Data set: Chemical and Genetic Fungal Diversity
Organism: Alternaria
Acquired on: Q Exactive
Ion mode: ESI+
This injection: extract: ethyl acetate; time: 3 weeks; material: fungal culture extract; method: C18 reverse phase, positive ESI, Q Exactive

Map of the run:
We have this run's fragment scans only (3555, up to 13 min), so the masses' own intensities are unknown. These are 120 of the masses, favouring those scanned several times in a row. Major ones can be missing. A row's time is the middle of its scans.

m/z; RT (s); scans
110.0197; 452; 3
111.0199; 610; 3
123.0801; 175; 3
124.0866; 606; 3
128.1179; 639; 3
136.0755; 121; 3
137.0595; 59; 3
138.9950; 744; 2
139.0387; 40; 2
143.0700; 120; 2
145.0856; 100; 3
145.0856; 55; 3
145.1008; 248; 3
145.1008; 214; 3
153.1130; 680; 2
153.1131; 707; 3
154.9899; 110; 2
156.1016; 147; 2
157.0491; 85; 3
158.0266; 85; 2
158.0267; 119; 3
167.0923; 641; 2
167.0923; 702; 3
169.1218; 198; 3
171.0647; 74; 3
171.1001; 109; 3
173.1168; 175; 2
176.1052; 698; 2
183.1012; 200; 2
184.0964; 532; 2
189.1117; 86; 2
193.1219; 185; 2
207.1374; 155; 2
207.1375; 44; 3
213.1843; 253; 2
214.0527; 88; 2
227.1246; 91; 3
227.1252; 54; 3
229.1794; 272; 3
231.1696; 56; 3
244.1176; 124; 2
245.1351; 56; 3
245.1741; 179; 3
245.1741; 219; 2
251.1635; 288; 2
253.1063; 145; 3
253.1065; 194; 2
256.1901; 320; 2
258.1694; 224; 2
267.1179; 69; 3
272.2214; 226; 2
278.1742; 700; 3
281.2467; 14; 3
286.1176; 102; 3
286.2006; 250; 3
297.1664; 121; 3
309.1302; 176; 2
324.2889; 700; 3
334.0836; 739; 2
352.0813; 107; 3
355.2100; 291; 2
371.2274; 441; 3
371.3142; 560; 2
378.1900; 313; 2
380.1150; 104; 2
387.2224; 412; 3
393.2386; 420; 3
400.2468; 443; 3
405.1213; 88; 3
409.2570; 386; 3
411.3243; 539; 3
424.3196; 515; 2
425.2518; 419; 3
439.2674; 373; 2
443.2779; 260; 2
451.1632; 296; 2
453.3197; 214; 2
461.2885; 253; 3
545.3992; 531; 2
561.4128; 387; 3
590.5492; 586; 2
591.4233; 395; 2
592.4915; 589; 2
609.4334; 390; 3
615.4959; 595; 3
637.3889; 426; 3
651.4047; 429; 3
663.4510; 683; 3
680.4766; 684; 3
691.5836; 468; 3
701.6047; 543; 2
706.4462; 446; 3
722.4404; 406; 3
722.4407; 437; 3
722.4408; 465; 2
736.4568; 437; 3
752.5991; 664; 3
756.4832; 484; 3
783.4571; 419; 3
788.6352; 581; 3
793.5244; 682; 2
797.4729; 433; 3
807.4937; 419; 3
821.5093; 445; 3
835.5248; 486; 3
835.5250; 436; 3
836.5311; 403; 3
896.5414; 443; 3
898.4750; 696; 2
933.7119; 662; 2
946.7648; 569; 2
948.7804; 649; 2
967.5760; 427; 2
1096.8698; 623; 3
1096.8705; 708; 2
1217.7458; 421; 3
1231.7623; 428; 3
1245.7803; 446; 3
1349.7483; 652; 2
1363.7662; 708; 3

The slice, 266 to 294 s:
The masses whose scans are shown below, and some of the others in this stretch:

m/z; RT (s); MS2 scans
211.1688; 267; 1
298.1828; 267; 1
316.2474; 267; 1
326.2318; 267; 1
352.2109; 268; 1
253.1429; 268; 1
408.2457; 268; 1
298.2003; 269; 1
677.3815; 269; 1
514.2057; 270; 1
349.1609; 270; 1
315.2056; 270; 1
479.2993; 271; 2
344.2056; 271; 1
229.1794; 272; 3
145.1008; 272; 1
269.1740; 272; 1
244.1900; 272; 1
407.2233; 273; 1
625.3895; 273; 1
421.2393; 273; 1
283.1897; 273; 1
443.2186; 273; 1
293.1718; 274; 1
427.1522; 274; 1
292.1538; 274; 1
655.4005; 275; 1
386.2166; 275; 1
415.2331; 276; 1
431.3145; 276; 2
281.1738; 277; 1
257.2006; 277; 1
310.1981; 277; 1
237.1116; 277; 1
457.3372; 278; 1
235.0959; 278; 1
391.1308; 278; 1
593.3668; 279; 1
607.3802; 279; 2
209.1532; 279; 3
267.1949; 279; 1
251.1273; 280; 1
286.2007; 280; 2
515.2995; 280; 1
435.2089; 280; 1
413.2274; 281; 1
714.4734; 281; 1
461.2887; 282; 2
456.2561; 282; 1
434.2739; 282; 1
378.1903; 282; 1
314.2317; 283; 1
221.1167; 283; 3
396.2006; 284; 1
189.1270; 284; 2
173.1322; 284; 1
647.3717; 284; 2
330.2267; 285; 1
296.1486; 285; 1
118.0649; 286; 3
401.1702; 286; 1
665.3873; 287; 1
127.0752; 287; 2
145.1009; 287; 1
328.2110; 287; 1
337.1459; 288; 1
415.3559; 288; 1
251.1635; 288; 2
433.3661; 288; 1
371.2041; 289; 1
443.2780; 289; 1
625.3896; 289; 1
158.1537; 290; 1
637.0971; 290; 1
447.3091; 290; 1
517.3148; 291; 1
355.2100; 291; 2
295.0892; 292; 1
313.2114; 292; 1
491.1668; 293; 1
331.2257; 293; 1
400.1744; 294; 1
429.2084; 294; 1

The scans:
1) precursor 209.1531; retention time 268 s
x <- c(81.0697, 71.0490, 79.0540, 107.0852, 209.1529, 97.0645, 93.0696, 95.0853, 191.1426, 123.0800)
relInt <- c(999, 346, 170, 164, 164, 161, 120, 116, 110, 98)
Ion formula C13H21O2+; adduct and structure open. Confidence 1.00.
Peak formulas, by exact mass:
- 71.0490 = C4H7O+
- 79.0540 = C6H7+
- 81.0697 = C6H9+
- 93.0696 = C7H9+
- 95.0853 = C7H11+
- 97.0645 = C6H9O+
- 107.0852 = C8H11+
- 123.0800 = C8H11O+ loss of C5H10O
- 191.1426 = C13H19O+ loss of H2O
- 209.1529 = C13H21O2+ precursor

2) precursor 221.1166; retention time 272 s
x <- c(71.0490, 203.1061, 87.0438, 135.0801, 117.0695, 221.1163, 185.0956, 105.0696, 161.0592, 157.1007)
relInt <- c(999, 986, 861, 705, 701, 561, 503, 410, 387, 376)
Ion formula C13H17O3+; adduct and structure open. Confidence 1.00.
Peak formulas, by exact mass:
- 71.0490 = C4H7O+
- 87.0438 = C4H7O2+
- 105.0696 = C8H9+
- 117.0695 = C9H9+
- 135.0801 = C9H11O+ loss of C4H6O2
- 157.1007 = C12H13+ loss of CH2O2 + H2O
- 161.0592 = C10H9O2+ loss of C3H8O
- 185.0956 = C13H13O+ loss of 2 H2O
- 203.1061 = C13H15O2+ loss of H2O
- 221.1163 = C13H17O3+ precursor

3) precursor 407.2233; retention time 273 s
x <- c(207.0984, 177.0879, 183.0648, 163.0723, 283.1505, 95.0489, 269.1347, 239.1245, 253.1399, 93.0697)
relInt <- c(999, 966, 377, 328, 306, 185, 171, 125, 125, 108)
Ion C15H31N6O7+, likely [M+H]+ of C15H30N6O7; structure open. A better scan would help confirm this. Confidence 0.70.
Peak formulas, by exact mass:
- 93.0697 = C7H9+
- 95.0489 = C6H7O+
- 163.0723 = C6H7N6+
- 177.0879 = C7H9N6+
- 183.0648 = C9H11O4+
- 207.0984 = C8H11N6O+
- 253.1399 = C9H21N2O6+
- 269.1347 = C9H21N2O7+
- 283.1505 = C10H23N2O7+
Candidates for C15H30N6O7 [M+H]+, with the chance of each:
- COCOCN(COC)c1nc(N(CO)COC)nc(N(COC)COC)n1, p=0.31
- not listed, p=0.69

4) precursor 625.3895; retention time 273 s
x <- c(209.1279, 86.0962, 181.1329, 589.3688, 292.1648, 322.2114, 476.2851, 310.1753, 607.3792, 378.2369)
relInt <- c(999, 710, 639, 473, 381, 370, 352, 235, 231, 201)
Ion C30H53N6O8+, likely [M+H]+ of C30H52N6O8; structure open. Confidence 0.75.
Peak formulas, by exact mass:
- 86.0962 = C5H12N+
- 181.1329 = C10H17N2O+
- 209.1279 = C11H17N2O2+
- 292.1648 = C15H22N3O3+
- 310.1753 = C15H24N3O4+
- 322.2114 = C17H28N3O3+
- 378.2369 = C20H32N3O4+
- 476.2851 = C24H38N5O5+
- 589.3688 = C30H49N6O6+ loss of 2 H2O
- 607.3792 = C30H51N6O7+ loss of H2O

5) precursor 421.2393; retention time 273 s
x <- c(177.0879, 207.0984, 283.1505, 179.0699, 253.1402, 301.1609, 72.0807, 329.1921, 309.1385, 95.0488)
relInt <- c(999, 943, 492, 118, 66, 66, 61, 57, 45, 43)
[M+H]+ of C16H32N6O7, probably COCOCN(COC)c1nc(N(COC)COC)nc(N(COC)COC)n1. Confidence 0.74. Likely class: Organonitrogen compounds.
Peak formulas, by exact mass:
- 72.0807 = C4H10N+
- 95.0488 = C6H7O+
- 177.0879 = C7H9N6+
- 179.0699 = C10H11O3+
- 207.0984 = C8H11N6O+
- 301.1609 = C11H21N6O4+
- 309.1385 = C10H21N4O7+
- 329.1921 = C13H25N6O4+ loss of C3H8O3
Candidates for C16H32N6O7 [M+H]+, with the chance of each:
- COCOCN(COC)c1nc(N(COC)COC)nc(N(COC)COC)n1, p=0.74
- not listed, p=0.26

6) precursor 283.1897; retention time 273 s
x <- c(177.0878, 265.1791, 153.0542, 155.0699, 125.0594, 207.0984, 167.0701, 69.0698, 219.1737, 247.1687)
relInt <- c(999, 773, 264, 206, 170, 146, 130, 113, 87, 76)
Ion C16H27O4+, likely [M+H]+ of C16H26O4; structure open. Confidence 0.99.
Peak formulas, by exact mass:
- 69.0698 = C5H9+
- 125.0594 = C7H9O2+
- 153.0542 = C8H9O3+
- 155.0699 = C8H11O3+
- 167.0701 = C9H11O3+
- 219.1737 = C15H23O+ loss of CH2O2 + H2O
- 247.1687 = C16H23O2+ loss of 2 H2O
- 265.1791 = C16H25O3+ loss of H2O

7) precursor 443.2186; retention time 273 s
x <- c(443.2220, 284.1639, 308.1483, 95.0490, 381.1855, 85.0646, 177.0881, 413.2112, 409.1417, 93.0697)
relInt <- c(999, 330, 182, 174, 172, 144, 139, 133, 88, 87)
Fragments with one fitting formula: 95.0490 C6H7O+, 93.0697 C7H9+, 85.0646 C5H9O+. No formula scored well. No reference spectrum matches.

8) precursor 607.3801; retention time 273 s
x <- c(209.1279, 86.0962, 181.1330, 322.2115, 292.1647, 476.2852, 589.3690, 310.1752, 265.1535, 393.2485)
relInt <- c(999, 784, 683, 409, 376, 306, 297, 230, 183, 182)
Ion C30H51N6O7+, likely [M+H]+ of C30H50N6O7; structure open. Confidence 0.87. Likely class: Carboxylic acids and derivatives.
Peak formulas, by exact mass:
- 86.0962 = C5H12N+
- 181.1330 = C10H17N2O+
- 209.1279 = C11H17N2O2+
- 265.1535 = C14H21N2O3+
- 292.1647 = C15H22N3O3+
- 310.1752 = C15H24N3O4+
- 322.2115 = C17H28N3O3+
- 393.2485 = C20H33N4O4+
- 476.2852 = C24H38N5O5+
- 589.3690 = C30H49N6O6+ loss of H2O
Candidates for C30H50N6O7 [M+H]+, with the chance of each:
- fusahexin, CC(C)CC1NC(=O)C(C)NC(=O)C(CC(C)C)NC(=O)C(CC(C)C)NC(=O)C2CCC3OC(C)C(NC1=O)C(=O)N32, p=0.16
- not listed, p=0.84

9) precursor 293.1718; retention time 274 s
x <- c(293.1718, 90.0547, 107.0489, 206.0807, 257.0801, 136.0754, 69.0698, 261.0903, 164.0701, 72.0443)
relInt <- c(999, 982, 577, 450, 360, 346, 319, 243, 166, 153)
Fragments with one fitting formula: 90.0547 C3H8NO2+, 72.0443 C3H6NO+, 69.0698 C5H9+. No formula scored well. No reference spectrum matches.

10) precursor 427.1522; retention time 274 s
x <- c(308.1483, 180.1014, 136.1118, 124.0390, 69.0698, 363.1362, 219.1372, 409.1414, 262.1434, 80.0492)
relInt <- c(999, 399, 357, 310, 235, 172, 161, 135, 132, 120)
Precursor loses H2O to 409.1414, CH2O2 + H2O to 363.1362. Formula candidates: C19H27N2O7S+, score 0.79. The first would be C19H26N2O7S as [M+H]+. Under C19H27N2O7S+: peaks explained: 409.1414 C19H25N2O6S+, 363.1362 C18H23N2O4S+, 308.1483 C16H22NO5+, 262.1434 C15H20NO3+, 219.1372 C14H19O2+, 180.1014 C10H14NO2+, 136.1118 C9H14N+, 124.0390 C6H6NO2+, 80.0492 C5H6N+, 69.0698 C5H9+. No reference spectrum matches.

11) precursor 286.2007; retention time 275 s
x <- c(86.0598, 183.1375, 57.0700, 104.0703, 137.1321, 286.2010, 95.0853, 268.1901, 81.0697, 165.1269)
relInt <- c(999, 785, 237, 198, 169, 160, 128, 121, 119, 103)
Ion formula C15H28NO4+; adduct and structure open. Confidence 1.00. Likely class: Carboxylic acids and derivatives.
Peak formulas, by exact mass:
- 57.0700 = C4H9+
- 81.0697 = C6H9+
- 86.0598 = C4H8NO+
- 95.0853 = C7H11+
- 104.0703 = C4H10NO2+
- 137.1321 = C10H17+
- 165.1269 = C11H17O+
- 183.1375 = C11H19O2+
- 268.1901 = C15H26NO3+ loss of H2O
- 286.2010 = C15H28NO4+ precursor

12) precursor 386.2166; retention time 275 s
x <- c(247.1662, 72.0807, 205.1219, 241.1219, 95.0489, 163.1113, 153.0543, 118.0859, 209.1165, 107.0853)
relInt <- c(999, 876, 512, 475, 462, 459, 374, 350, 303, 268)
Ion C19H32NO7+, likely [M+H]+ of C19H31NO7; structure open. Confidence 0.79.
Peak formulas, by exact mass:
- 72.0807 = C4H10N+
- 95.0489 = C6H7O+
- 107.0853 = C8H11+
- 118.0859 = C5H12NO2+
- 153.0543 = C8H9O3+
- 163.1113 = C11H15O+
- 205.1219 = C13H17O2+
- 209.1165 = C12H17O3+
- 241.1219 = C16H17O2+

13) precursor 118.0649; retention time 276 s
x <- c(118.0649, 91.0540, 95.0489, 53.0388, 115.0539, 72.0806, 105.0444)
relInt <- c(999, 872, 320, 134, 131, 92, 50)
Ion formula C8H8N+; adduct and structure open. Confidence 1.00.
Peak formulas, by exact mass:
- 53.0388 = C4H5+ loss of C4H3N
- 91.0540 = C7H7+ loss of HCN
- 118.0649 = C8H8N+ precursor

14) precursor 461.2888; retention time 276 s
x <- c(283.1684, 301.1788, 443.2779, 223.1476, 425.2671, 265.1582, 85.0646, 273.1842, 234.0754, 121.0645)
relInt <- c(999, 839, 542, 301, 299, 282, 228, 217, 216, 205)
Ion formula C27H41O6+; adduct and structure open. Confidence 1.00.
Peak formulas, by exact mass:
- 85.0646 = C5H9O+
- 121.0645 = C8H9O+
- 223.1476 = C17H19+
- 273.1842 = C18H25O2+
- 283.1684 = C19H23O2+
- 301.1788 = C19H25O3+
- 425.2671 = C27H37O4+ loss of 2 H2O
- 443.2779 = C27H39O5+ loss of H2O

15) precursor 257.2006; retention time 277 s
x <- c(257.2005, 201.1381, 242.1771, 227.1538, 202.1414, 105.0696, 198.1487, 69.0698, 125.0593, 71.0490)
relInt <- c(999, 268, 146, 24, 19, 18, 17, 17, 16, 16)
Ion C17H25N2+, likely [M+H]+ of C17H24N2; structure open. Confidence 0.82.
Peak formulas, by exact mass:
- 69.0698 = C5H9+
- 105.0696 = C8H9+
- 201.1381 = C13H17N2+ loss of C4H8
- 227.1538 = C15H19N2+ loss of C2H6
- 242.1771 = C16H22N2+•
- 257.2005 = C17H25N2+ precursor

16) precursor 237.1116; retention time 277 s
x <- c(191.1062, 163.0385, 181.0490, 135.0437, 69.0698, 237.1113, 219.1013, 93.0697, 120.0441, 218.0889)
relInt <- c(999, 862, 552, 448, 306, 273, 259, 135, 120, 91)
Ion C13H17O4+, likely [M+H]+ of C13H16O4; structure open. Confidence 0.96.
Peak formulas, by exact mass:
- 69.0698 = C5H9+
- 93.0697 = C7H9+
- 135.0437 = C8H7O2+
- 163.0385 = C9H7O3+ loss of C4H10O
- 181.0490 = C9H9O4+ loss of C4H8
- 191.1062 = C12H15O2+ loss of CH2O2
- 219.1013 = C13H15O3+ loss of H2O
- 237.1113 = C13H17O4+ precursor
Candidates for C13H16O4 [M+H]+, with the chance of each:
- 3-Dimethylallyl-4-hydroxymandelic acid, CC(C)=CCc1cc(C(O)C(=O)O)ccc1O, p=0.22
- CC(C)=CCc1cc(CC(=O)O)c(O)cc1O (in silico), p=0.04
- not listed, p=0.74

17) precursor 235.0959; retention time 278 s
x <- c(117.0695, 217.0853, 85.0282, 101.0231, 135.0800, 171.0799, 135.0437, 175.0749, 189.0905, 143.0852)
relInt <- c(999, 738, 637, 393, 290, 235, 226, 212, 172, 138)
Ion formula C13H15O4+; adduct and structure open. Confidence 1.00.
Peak formulas, by exact mass:
- 85.0282 = C4H5O2+
- 101.0231 = C4H5O3+
- 117.0695 = C9H9+
- 135.0437 = C8H7O2+
- 135.0800 = C9H11O+
- 143.0852 = C11H11+ loss of C2H4O4
- 171.0799 = C12H11O+ loss of CH2O2 + H2O
- 175.0749 = C11H11O2+ loss of C2H4O2
- 189.0905 = C12H13O2+ loss of CH2O2
- 217.0853 = C13H13O3+ loss of H2O

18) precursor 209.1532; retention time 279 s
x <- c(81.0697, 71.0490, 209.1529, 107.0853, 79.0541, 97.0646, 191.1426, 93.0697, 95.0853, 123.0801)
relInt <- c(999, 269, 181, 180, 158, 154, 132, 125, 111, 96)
Ion formula C13H21O2+; adduct and structure open. Confidence 1.00.
Peak formulas, by exact mass:
- 71.0490 = C4H7O+
- 79.0541 = C6H7+
- 81.0697 = C6H9+
- 93.0697 = C7H9+
- 95.0853 = C7H11+
- 97.0646 = C6H9O+
- 107.0853 = C8H11+
- 123.0801 = C8H11O+ loss of C5H10O
- 191.1426 = C13H19O+ loss of H2O
- 209.1529 = C13H21O2+ precursor

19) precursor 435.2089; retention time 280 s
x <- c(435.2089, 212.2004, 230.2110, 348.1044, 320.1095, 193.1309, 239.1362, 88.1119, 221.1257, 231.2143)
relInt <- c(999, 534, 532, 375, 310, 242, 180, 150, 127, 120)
Fragments with one fitting formula: 88.1119 C5H14N+. No formula scored well. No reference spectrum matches.

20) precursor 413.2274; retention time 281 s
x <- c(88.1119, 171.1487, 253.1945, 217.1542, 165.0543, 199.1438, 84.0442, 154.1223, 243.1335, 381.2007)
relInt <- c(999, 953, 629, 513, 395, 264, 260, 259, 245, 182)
Ion formula probably C20H33N2O7+. This ion alone may not settle the call. Confidence 0.81.
Peak formulas, by exact mass:
- 84.0442 = C4H6NO+
- 88.1119 = C5H14N+
- 154.1223 = C9H16NO+
- 165.0543 = C9H9O3+
- 171.1487 = C9H19N2O+
- 199.1438 = C10H19N2O2+
- 217.1542 = C10H21N2O3+
- 243.1335 = C11H19N2O4+
- 253.1945 = C19H25+
- 381.2007 = C19H29N2O6+ loss of CH4O

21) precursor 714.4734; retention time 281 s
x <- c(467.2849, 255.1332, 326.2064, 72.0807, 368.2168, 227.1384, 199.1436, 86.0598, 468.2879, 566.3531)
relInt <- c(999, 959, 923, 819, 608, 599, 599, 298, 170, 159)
Fragments with one fitting formula: 86.0598 C4H8NO+, 72.0807 C4H10N+. No formula scored well. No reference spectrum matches.

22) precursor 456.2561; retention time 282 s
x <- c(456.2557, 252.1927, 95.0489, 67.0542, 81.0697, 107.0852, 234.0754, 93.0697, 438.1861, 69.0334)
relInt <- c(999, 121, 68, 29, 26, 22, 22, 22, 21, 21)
Ion formula probably C22H35N5NaO4+. This ion alone may not settle the call. Confidence 0.75.
Peak formulas, by exact mass:
- 67.0542 = C5H7+
- 69.0334 = C4H5O+
- 81.0697 = C6H9+
- 93.0697 = C7H9+
- 95.0489 = C6H7O+
- 107.0852 = C8H11+
- 252.1927 = C13H27NNaO2+
- 456.2557 = C22H35N5NaO4+ precursor

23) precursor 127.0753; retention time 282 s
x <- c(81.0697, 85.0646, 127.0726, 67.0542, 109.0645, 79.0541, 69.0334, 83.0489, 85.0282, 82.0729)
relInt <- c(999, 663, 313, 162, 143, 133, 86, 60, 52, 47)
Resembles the [M+H]+ spectrum of Benzyl alcohol (OCc1ccccc1, m/z 109.0648); the precursor differs by +H2O. That gives C7H11O2+. Reads as water added: a hydrated form, or a less dehydrated ion of the same compound. The formula is firmer than the structure.
Peak formulas, by exact mass:
- 67.0542 = C5H7+ loss of C2H4O2
- 79.0541 = C6H7+ loss of CH4O2
- 81.0697 = C6H9+ loss of CH2O2
- 83.0489 = C5H7O+ loss of C2H4O
- 85.0646 = C5H9O+ loss of C2H2O
- 109.0645 = C7H9O+ loss of H2O

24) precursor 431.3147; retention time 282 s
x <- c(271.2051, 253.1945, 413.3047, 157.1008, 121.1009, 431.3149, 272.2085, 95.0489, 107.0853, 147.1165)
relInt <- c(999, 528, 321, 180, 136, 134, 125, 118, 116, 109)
Ion formula C27H43O4+; adduct and structure open. Confidence 1.00. Likely class: Steroids and steroid derivatives.
Peak formulas, by exact mass:
- 95.0489 = C6H7O+
- 107.0853 = C8H11+
- 147.1165 = C11H15+
- 157.1008 = C12H13+
- 253.1945 = C19H25+
- 271.2051 = C19H27O+
- 413.3047 = C27H41O3+ loss of H2O
- 431.3149 = C27H43O4+ precursor

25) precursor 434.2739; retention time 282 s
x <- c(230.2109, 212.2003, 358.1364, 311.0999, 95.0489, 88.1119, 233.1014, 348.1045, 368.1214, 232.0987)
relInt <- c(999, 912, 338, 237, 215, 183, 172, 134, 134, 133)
Ion C22H36N5O4+, likely [M+NH4]+ of C22H32N4O4; structure open. A better scan would help confirm this. Confidence 0.72.
Peak formulas, by exact mass:
- 88.1119 = C5H14N+
- 95.0489 = C6H7O+
- 212.2003 = C13H26NO+
- 230.2109 = C13H28NO2+
- 232.0987 = C16H12N2+•

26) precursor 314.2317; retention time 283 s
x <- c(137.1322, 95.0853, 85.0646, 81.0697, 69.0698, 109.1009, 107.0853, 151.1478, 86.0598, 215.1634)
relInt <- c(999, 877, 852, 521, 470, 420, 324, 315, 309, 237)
Formula candidates: C17H32NO4+, score 0.87. Under C17H32NO4+: assigned ions: 215.1634 C12H23O3+, 151.1478 C11H19+, 137.1322 C10H17+, 109.1009 C8H13+, 107.0853 C8H11+, 95.0853 C7H11+, 86.0598 C4H8NO+, 85.0646 C5H9O+, 81.0697 C6H9+, 69.0698 C5H9+. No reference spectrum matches.

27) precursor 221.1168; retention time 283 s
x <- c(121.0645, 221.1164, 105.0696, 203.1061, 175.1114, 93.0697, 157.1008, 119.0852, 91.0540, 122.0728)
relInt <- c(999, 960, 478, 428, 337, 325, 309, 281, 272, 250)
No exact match. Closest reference: Rupestonic acid, C=C(C(=O)O)C1CCC(C)C2CC(=O)C(C)=C2C1 ([M+H]+ 249.1485), shifted by -28.0313 (-C2H4). Ion C13H17O3+, neutral C13H16O3. The formula is firmer than the structure.
Peak formulas, by exact mass:
- 91.0540 = C7H7+
- 93.0697 = C7H9+
- 105.0696 = C8H9+
- 119.0852 = C9H11+
- 121.0645 = C8H9O+
- 157.1008 = C12H13+ loss of CH2O2 + H2O
- 175.1114 = C12H15O+ loss of CH2O2
- 203.1061 = C13H15O2+ loss of H2O
- 221.1164 = C13H17O3+ precursor

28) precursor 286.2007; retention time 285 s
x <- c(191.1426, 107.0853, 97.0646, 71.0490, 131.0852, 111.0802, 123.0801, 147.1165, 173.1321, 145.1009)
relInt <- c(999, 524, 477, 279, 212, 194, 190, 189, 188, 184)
Ion C15H28NO4+, likely [M+NH4]+ of C15H24O4; structure open. Confidence 1.00.
Peak formulas, by exact mass:
- 71.0490 = C4H7O+
- 97.0646 = C6H9O+
- 107.0853 = C8H11+
- 111.0802 = C7H11O+
- 123.0801 = C8H11O+
- 131.0852 = C10H11+
- 145.1009 = C11H13+
- 147.1165 = C11H15+
- 173.1321 = C13H17+
- 191.1426 = C13H19O+

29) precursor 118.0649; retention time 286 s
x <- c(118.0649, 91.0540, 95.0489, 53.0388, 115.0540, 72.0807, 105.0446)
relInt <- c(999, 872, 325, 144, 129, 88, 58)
Ion formula C8H8N+; adduct and structure open. Confidence 1.00.
Peak formulas, by exact mass:
- 53.0388 = C4H5+ loss of C4H3N
- 91.0540 = C7H7+ loss of HCN
- 118.0649 = C8H8N+ precursor

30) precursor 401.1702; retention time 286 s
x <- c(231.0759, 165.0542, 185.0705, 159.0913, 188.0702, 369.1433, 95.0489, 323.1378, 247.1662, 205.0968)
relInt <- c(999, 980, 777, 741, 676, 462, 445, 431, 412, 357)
Ion formula probably C21H25N2O6+. Confidence 0.60.
Peak formulas, by exact mass:
- 95.0489 = C6H7O+
- 159.0913 = C10H11N2+
- 165.0542 = C9H9O3+
- 185.0705 = C11H9N2O+
- 188.0702 = C11H10NO2+
- 205.0968 = C11H13N2O2+
- 231.0759 = C12H11N2O3+
- 323.1378 = C19H19N2O3+ loss of C2H6O3
- 369.1433 = C20H21N2O5+ loss of CH4O

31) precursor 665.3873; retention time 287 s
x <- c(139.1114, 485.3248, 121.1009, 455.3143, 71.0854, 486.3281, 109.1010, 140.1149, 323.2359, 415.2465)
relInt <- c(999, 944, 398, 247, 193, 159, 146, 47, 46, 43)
Ion C36H57O11+, likely [M+H]+ of C36H56O11; structure open. Confidence 0.81.
Peak formulas, by exact mass:
- 71.0854 = C5H11+
- 109.1010 = C8H13+
- 139.1114 = C9H15O+
- 323.2359 = C23H31O+
- 415.2465 = C25H35O5+
- 455.3143 = C29H43O4+
- 485.3248 = C30H45O5+

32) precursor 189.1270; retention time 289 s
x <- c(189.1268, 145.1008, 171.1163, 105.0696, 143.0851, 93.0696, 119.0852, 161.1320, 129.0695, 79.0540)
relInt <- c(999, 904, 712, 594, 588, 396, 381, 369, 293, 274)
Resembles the [M+H-2H2O]+ spectrum of Dihydrojasmonic Acid (CCCCCC1C(=O)CCC1CC(=O)O, m/z 177.1274); the precursor differs by +C. Ion formula C13H17O+. The formula is firmer than the structure.
Peak formulas, by exact mass:
- 79.0540 = C6H7+
- 93.0696 = C7H9+ loss of C6H8O
- 105.0696 = C8H9+ loss of C5H8O
- 119.0852 = C9H11+ loss of C4H6O
- 129.0695 = C10H9+ loss of C3H8O
- 143.0851 = C11H11+ loss of C2H6O
- 145.1008 = C11H13+ loss of C2H4O
- 161.1320 = C12H17+ loss of CO
- 171.1163 = C13H15+ loss of H2O
- 189.1268 = C13H17O+ precursor

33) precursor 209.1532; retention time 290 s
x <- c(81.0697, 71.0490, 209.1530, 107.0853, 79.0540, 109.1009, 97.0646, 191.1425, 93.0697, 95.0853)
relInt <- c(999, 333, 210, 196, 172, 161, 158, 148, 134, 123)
Ion formula C13H21O2+; adduct and structure open. Confidence 1.00.
Peak formulas, by exact mass:
- 71.0490 = C4H7O+
- 79.0540 = C6H7+
- 81.0697 = C6H9+
- 93.0697 = C7H9+
- 95.0853 = C7H11+
- 97.0646 = C6H9O+
- 107.0853 = C8H11+
- 109.1009 = C8H13+
- 191.1425 = C13H19O+ loss of H2O
- 209.1530 = C13H21O2+ precursor

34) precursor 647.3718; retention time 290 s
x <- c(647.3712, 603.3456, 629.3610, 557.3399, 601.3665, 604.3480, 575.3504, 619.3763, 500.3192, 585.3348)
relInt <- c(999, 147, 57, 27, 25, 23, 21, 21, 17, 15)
Ion C30H52N6NaO8+, likely [M+Na]+ of C30H52N6O8; structure open. Confidence 0.98. Likely class: Carboxylic acids and derivatives.
Peak formulas, by exact mass:
- 557.3399 = C27H46N6NaO5+ loss of C3H6O3
- 575.3504 = C27H48N6NaO6+ loss of C3H4O2
- 585.3348 = C28H46N6NaO6+ loss of C2H6O2
- 601.3665 = C29H50N6NaO6+ loss of CH2O2
- 603.3456 = C28H48N6NaO7+ loss of C2H4O
- 619.3763 = C29H52N6NaO7+ loss of CO
- 629.3610 = C30H50N6NaO7+ loss of H2O
- 647.3712 = C30H52N6NaO8+ precursor

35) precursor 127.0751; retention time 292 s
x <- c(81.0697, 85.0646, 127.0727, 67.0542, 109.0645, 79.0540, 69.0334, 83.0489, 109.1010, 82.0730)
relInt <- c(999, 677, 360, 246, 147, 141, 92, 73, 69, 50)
Ion formula C7H11O2+; adduct and structure open. Confidence 1.00.
Peak formulas, by exact mass:
- 67.0542 = C5H7+ loss of C2H4O2
- 69.0334 = C4H5O+ loss of C3H6O
- 79.0540 = C6H7+ loss of CH4O2
- 81.0697 = C6H9+ loss of CH2O2
- 83.0489 = C5H7O+ loss of C2H4O
- 85.0646 = C5H9O+ loss of C2H2O
- 109.0645 = C7H9O+ loss of H2O

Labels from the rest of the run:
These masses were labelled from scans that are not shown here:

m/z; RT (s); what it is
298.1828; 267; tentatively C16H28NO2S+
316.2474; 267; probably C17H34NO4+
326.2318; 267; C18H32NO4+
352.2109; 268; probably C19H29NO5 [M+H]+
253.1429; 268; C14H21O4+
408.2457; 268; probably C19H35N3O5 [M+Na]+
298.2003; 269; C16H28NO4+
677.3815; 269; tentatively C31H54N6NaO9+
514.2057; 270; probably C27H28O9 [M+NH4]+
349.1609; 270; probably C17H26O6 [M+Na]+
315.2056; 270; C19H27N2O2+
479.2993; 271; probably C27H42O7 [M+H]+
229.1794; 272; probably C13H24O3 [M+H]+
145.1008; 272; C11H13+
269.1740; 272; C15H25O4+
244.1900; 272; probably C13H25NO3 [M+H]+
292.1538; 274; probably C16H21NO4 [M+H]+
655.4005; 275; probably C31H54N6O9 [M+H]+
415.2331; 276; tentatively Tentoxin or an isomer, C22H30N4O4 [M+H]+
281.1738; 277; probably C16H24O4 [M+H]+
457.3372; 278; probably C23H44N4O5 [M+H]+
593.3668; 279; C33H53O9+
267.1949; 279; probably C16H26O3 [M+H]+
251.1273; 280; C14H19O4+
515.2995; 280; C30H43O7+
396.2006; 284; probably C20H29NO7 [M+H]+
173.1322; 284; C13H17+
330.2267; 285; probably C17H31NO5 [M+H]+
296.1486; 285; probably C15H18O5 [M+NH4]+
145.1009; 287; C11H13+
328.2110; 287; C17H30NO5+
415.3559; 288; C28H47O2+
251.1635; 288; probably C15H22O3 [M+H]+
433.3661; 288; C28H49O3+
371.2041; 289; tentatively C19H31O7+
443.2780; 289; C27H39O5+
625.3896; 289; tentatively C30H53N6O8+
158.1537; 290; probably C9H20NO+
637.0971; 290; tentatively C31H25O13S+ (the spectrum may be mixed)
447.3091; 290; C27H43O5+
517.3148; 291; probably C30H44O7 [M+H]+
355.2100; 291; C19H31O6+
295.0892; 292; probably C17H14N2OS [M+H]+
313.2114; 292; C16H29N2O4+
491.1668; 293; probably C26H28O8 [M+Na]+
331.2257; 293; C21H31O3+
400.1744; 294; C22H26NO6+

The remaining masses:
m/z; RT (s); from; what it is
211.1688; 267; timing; probably [M+H-H2O]+ of the molecule that gives 229.1794 (C13H24O3)
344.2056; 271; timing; probably [M+NH4]+ of the molecule that gives 349.1609 (C17H26O6)
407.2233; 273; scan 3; probably C15H30N6O7 [M+H]+
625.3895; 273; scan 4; probably C30H52N6O8 [M+H]+
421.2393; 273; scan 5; likely COCOCN(COC)c1nc(N(COC)COC)nc(N(COC)COC)n1, C16H32N6O7 [M+H]+, usually a lab contaminant
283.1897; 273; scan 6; probably C16H26O4 [M+H]+
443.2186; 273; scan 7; no label
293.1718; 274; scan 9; no label
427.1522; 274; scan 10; no label
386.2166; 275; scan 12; probably C19H31NO7 [M+H]+
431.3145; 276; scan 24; C27H43O4+
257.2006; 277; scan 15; probably C17H24N2 [M+H]+
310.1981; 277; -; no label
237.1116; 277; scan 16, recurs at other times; probably C13H16O4 [M+H]+ (perhaps background, or a peak's tail)
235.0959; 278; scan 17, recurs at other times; C13H15O4+ (perhaps background, or a peak's tail)
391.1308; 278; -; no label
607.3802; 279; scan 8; probably C30H50N6O7 [M+H]+
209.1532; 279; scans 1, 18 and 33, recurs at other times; C13H21O2+ (perhaps background, or a peak's tail)
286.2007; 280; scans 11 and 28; probably C15H24O4 [M+NH4]+
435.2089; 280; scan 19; no label
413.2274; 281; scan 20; tentatively C20H33N2O7+
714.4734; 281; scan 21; no label
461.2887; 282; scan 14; C27H41O6+
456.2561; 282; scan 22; tentatively C22H35N5NaO4+
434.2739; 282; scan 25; probably C22H32N4O4 [M+NH4]+
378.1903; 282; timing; probably [M+H-H2O]+ of the molecule that gives 396.2006 (C20H29NO7)
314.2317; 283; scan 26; no label
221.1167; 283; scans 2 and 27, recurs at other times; probably C13H16O3 [M+H]+ (perhaps background, or a peak's tail)
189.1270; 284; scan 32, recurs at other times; C13H17O+ (perhaps background, or a peak's tail)
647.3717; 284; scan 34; probably C30H52N6O8 [M+Na]+
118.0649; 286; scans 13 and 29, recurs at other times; C8H8N+ (perhaps background, or a peak's tail)
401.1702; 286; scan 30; tentatively C21H25N2O6+
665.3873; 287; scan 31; probably C36H56O11 [M+H]+
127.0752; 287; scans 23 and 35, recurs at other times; C7H11O2+ (perhaps background, or a peak's tail)
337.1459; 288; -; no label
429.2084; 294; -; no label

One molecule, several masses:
- At 270 s, 2 masses probably come from one molecule, C17H26O6: 349.1609 [M+Na]+ and 344.2056 [M+NH4]+.
- At 272 s, 2 masses probably come from one molecule, C13H24O3: 229.1794 [M+H]+ and 211.1688 [M+H-H2O]+.
- At 284 s, 2 masses probably come from one molecule, C20H29NO7: 396.2006 [M+H]+ and 378.1903 [M+H-H2O]+.